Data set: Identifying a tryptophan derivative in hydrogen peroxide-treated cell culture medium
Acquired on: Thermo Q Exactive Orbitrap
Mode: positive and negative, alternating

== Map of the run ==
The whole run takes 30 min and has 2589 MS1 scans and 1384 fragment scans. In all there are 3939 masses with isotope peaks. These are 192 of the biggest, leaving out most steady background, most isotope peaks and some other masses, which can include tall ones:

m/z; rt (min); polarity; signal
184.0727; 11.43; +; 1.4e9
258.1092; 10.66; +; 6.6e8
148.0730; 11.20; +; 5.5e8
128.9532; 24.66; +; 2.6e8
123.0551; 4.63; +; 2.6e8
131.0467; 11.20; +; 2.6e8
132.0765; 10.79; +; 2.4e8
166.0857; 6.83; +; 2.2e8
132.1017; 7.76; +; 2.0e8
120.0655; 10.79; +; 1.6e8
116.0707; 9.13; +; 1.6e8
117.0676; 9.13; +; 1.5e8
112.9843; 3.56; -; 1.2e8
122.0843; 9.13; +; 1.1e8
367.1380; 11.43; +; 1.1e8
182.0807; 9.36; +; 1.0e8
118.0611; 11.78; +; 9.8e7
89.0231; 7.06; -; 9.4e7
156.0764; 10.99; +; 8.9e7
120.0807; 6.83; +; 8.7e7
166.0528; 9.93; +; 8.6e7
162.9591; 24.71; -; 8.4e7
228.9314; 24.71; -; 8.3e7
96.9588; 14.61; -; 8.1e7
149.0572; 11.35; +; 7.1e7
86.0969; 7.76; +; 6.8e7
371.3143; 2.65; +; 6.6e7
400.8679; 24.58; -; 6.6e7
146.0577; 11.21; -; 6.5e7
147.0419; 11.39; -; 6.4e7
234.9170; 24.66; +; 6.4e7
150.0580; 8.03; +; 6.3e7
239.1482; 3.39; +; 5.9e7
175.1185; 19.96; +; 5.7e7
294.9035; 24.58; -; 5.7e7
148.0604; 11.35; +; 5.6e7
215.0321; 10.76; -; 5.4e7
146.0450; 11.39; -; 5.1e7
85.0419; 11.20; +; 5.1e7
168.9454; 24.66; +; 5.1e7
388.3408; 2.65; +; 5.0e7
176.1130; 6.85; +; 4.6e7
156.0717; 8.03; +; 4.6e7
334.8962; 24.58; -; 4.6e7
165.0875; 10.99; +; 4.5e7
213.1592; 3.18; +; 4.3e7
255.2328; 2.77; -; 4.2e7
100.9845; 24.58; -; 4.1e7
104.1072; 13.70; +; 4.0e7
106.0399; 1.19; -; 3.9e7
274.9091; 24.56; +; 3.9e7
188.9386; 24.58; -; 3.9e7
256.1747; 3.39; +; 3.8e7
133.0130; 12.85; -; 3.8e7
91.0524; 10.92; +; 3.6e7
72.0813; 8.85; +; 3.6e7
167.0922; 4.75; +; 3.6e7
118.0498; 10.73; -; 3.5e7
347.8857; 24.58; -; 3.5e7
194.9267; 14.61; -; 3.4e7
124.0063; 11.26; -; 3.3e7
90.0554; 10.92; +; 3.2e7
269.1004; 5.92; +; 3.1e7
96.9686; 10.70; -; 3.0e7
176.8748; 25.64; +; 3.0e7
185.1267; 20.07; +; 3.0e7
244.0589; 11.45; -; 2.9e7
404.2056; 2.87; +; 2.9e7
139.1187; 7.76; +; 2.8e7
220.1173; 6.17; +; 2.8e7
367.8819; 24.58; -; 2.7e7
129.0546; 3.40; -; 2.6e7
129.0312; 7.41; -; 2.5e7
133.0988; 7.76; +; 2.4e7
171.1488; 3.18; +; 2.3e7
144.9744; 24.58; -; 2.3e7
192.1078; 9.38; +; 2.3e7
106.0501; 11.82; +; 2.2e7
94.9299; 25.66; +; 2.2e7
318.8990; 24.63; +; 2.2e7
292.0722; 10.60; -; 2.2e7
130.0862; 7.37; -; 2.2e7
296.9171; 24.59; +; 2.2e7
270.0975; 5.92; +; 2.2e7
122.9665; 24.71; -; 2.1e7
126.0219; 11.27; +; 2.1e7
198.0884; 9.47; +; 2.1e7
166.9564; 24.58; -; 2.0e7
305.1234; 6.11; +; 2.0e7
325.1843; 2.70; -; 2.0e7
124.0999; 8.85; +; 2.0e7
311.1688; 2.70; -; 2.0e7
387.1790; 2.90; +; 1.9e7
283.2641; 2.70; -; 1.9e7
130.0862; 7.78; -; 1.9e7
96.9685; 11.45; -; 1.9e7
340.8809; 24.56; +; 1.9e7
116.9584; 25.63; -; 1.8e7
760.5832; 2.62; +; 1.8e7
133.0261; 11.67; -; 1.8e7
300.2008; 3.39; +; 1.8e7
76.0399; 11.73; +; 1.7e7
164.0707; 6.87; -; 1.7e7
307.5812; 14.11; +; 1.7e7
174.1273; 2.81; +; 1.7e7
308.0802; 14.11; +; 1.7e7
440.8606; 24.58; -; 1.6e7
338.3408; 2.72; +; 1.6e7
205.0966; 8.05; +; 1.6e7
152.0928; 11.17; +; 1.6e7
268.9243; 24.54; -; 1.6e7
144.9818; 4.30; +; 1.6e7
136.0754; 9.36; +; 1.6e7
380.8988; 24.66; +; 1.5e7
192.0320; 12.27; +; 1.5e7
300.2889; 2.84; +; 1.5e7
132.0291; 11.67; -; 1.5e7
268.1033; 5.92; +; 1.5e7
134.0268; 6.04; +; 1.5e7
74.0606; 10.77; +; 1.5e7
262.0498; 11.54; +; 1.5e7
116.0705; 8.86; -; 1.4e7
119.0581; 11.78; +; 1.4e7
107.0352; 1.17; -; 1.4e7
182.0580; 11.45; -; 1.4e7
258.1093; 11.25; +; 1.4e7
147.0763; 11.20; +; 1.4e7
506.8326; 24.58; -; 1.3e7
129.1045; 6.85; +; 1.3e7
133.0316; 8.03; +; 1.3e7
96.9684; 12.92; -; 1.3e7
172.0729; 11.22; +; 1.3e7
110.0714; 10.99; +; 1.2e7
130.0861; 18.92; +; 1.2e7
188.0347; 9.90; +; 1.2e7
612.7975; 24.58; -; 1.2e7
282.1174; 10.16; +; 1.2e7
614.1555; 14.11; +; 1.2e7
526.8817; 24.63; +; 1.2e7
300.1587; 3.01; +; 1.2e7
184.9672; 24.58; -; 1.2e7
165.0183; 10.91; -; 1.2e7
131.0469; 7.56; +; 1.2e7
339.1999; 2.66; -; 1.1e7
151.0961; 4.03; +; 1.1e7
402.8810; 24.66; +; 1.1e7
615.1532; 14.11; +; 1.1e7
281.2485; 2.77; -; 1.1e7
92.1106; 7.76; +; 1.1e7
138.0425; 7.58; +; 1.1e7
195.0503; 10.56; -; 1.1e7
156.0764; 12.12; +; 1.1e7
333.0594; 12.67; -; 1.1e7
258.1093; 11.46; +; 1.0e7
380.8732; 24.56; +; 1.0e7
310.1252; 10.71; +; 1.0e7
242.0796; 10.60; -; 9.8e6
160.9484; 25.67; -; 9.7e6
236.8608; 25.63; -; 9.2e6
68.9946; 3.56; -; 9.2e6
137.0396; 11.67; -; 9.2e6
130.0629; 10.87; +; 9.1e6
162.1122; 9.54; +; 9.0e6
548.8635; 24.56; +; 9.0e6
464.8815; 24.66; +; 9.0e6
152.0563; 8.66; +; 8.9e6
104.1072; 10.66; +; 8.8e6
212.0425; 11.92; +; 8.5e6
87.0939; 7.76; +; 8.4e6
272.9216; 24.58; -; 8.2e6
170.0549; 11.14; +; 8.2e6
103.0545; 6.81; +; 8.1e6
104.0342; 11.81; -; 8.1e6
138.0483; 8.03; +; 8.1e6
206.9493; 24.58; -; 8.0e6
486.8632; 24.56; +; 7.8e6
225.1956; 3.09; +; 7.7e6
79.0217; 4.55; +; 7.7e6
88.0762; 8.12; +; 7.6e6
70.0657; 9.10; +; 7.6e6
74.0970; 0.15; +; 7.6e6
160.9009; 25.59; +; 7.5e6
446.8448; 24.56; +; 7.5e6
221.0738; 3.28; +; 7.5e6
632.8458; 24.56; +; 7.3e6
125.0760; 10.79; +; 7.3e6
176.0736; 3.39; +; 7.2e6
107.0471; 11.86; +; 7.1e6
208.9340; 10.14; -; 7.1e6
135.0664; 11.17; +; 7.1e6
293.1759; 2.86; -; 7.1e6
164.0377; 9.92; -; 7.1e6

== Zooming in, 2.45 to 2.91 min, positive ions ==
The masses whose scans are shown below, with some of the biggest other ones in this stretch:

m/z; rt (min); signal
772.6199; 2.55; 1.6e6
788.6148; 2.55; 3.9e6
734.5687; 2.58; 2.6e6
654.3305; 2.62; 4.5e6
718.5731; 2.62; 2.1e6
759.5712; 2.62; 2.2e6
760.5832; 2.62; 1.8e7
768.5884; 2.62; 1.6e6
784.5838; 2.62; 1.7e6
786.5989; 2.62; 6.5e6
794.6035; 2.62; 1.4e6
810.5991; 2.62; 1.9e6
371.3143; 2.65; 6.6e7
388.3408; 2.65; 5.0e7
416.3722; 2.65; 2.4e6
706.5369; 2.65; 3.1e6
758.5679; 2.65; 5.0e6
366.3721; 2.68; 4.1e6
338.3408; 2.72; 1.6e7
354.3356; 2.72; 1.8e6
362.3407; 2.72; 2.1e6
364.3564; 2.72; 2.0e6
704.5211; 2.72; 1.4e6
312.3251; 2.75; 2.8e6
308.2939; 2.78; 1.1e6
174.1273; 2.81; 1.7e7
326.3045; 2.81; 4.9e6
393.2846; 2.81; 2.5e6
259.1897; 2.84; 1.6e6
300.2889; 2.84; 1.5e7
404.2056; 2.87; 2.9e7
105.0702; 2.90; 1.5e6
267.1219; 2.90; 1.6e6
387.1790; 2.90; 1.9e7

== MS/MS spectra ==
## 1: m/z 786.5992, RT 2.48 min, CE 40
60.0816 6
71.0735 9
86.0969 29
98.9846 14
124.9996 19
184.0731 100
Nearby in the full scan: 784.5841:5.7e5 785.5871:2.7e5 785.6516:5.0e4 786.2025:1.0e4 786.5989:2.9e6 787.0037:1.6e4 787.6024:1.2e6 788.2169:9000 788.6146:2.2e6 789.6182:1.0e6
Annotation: Level 3: PC 36:2 | C44H84NO8P | [M+H]+. Sum composition; the individual chains are not resolved.

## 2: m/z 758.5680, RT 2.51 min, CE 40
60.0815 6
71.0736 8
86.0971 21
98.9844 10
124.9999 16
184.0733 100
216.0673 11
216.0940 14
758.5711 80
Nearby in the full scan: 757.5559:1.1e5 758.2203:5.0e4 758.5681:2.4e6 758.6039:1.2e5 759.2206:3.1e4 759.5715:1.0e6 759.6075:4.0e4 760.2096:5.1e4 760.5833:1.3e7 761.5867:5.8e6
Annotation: Peaks explained: 184.0733 C5H15NO4P+, 124.9999 C2H6O4P+, 86.0971 C5H12N+. [M+H]+ of PC 34:2, C42H80NO8P (rule-based lipid annotation).

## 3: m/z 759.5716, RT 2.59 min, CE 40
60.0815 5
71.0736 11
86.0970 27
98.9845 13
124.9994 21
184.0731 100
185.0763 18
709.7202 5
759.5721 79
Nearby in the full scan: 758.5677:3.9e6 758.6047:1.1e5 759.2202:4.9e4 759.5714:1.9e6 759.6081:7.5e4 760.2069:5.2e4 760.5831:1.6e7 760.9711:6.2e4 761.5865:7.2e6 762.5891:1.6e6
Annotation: Probably PC 34:2, C42H80NO8P, as [M+H]+. What was isolated is the M+1 isotope of that ion.

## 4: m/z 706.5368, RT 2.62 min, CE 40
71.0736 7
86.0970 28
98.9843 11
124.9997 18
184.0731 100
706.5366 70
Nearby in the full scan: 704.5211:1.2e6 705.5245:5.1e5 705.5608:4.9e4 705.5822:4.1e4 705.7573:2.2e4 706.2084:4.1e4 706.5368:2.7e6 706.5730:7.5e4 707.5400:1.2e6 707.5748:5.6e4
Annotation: Level 3: PC 30:0 | C38H76NO8P | [M+H]+. Sum composition; the individual chains are not resolved.

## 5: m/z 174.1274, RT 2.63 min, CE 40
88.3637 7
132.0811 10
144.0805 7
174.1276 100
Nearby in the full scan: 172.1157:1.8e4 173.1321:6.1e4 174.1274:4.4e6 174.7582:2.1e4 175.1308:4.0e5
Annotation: Neutral losses: C3H6 to 132.0811. Likely formula C12H15N ([M+H]+, ion C12H16N+). This scan alone may not settle the call.
Chance of each structure for C12H17NO [M+H-H2O]+: 12% Pentedrone, CCCC(NC)C(=O)c1ccccc1; 88% something else

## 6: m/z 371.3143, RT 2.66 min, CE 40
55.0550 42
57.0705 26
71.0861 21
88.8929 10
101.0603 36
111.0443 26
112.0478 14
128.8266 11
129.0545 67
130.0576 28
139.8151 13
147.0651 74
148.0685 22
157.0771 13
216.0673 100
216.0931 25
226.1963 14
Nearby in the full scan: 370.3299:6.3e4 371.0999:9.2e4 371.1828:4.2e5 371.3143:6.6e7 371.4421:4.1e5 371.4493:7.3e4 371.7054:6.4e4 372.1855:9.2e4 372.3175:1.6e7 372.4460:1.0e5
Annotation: Fragments: 147.0651 C6H11O4+, 129.0545 C6H9O3+, 111.0443 C6H7O2+, 101.0603 C5H9O2+, 57.0705 C4H9+, 55.0550 C4H7+. Ion formula C22H43O4+; adduct and structure open.

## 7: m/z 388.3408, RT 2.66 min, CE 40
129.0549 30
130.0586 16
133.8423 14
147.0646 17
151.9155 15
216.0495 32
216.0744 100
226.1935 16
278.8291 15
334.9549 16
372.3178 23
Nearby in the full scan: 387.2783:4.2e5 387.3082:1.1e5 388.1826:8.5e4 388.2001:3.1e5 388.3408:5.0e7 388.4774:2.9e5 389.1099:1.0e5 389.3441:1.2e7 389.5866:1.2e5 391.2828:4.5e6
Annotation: Ion formula C22H46NO4+; adduct and structure open. This ion alone may not settle the call. Some main peaks are unassigned, so the spectrum may be mixed.

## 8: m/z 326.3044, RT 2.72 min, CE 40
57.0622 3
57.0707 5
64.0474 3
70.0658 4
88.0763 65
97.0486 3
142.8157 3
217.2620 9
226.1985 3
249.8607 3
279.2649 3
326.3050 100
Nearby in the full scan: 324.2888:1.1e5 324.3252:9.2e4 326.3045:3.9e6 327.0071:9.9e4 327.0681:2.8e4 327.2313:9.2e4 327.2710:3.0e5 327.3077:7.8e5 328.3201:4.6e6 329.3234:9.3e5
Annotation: Ion formula C20H40NO2+; adduct and structure open. This scan alone may not settle the call.

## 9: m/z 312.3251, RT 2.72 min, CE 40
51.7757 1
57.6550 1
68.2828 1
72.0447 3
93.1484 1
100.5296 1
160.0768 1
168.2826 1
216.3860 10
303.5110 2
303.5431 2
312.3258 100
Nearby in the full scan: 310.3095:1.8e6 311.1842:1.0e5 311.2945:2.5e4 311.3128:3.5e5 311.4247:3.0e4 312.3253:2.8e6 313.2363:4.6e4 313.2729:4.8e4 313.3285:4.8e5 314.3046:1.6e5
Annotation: Ion formula C20H42NO+; adduct and structure open. This scan alone may not settle the call.

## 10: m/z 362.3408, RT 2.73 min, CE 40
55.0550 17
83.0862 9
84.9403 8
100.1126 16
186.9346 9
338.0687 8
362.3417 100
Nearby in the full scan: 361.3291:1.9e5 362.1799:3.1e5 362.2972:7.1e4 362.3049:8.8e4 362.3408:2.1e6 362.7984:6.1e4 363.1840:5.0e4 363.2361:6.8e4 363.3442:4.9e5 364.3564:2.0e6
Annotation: Likely formula C24H43NO ([M+H]+, ion C24H44NO+). Class: Fatty Acyls.

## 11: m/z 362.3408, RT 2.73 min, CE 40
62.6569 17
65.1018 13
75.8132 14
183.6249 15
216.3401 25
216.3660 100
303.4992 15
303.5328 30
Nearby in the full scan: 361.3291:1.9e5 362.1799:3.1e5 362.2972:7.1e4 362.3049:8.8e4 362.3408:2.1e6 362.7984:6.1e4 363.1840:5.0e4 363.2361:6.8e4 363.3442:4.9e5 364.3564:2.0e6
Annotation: Ion formula C24H44NO+; adduct and structure open. This scan alone may not settle the call. Some main peaks are unassigned, so the spectrum may be mixed.

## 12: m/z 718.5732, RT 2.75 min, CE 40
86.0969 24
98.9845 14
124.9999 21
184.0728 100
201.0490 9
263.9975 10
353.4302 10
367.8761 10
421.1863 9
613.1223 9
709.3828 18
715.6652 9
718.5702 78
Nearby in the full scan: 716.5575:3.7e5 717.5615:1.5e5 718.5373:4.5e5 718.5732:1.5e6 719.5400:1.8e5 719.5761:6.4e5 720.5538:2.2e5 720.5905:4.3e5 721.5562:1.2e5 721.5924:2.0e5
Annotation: Level 3: PC O-32:1 | C40H80NO7P | [M+H]+.

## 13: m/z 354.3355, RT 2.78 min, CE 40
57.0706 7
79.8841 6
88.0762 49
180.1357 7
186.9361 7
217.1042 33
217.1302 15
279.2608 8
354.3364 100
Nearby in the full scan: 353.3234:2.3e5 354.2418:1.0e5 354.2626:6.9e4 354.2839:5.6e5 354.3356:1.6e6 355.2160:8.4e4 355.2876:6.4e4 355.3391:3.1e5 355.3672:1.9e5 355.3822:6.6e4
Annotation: Best ion formula, uncertain: C22H44NO2+.

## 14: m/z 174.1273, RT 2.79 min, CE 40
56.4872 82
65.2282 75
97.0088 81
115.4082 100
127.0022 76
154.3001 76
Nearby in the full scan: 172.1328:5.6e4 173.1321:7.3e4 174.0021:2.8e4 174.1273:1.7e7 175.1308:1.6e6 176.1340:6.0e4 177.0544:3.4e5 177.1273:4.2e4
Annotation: Ion formula C12H16N+; adduct and structure open. This scan alone may not settle the call. Some main peaks are unassigned, so the spectrum may be mixed.

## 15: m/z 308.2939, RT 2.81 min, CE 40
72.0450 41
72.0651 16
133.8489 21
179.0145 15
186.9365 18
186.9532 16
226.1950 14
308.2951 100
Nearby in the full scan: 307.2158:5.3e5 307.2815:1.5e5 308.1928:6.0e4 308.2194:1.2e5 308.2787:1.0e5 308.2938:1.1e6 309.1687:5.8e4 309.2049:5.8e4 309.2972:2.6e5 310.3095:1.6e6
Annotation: Ion formula C20H38NO+; adduct and structure open. This ion alone may not settle the call.

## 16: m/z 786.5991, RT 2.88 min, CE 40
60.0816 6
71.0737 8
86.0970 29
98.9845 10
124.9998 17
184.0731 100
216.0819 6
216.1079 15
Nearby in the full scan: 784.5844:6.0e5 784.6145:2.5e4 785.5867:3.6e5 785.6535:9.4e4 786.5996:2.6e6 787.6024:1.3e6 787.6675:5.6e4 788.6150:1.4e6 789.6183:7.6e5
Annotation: PC 36:2, C44H84NO8P, [M+H]+; phosphatidylcholine by its class-specific fragments. Only the total of carbons and double bonds is known.

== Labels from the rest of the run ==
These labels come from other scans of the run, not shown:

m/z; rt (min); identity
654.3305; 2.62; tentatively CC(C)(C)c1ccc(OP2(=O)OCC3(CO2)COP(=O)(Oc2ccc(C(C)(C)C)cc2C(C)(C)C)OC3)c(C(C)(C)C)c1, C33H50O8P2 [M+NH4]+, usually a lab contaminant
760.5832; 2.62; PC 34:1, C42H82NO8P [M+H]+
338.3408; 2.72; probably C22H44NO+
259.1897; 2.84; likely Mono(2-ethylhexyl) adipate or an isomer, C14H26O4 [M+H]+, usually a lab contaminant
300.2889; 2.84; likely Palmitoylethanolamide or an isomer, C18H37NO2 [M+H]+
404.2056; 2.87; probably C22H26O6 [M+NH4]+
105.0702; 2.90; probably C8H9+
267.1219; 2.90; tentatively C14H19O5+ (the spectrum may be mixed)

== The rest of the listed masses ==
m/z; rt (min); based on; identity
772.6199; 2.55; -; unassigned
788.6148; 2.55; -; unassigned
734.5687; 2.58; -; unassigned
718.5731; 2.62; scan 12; PC O-32:1, C40H80NO7P [M+H]+
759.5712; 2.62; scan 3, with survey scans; probably an isotope peak of 758.5679
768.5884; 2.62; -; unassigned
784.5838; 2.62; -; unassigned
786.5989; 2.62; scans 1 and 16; PC 36:2, C44H84NO8P [M+H]+
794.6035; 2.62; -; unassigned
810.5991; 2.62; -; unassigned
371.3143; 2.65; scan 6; C22H43O4+
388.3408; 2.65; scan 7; probably C22H46NO4+ (the spectrum may be mixed)
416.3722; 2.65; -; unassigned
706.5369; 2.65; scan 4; PC 30:0, C38H76NO8P [M+H]+
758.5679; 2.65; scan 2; PC 34:2, C42H80NO8P [M+H]+
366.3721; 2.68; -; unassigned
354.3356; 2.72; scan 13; tentatively C22H44NO2+
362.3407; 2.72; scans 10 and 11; probably C24H43NO [M+H]+
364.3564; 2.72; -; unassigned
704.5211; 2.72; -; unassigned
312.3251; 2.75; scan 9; probably C20H42NO+
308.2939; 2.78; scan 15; probably C20H38NO+
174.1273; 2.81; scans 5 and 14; probably C12H15N [M+H]+
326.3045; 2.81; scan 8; probably C20H40NO2+
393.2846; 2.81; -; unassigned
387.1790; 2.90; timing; probably [M+H]+ of the molecule that gives 404.2056 (C22H26O6)

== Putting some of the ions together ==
- At 2.87 min, 2 masses probably come from one molecule, C22H26O6: 404.2056 [M+NH4]+ and 387.1790 [M+H]+.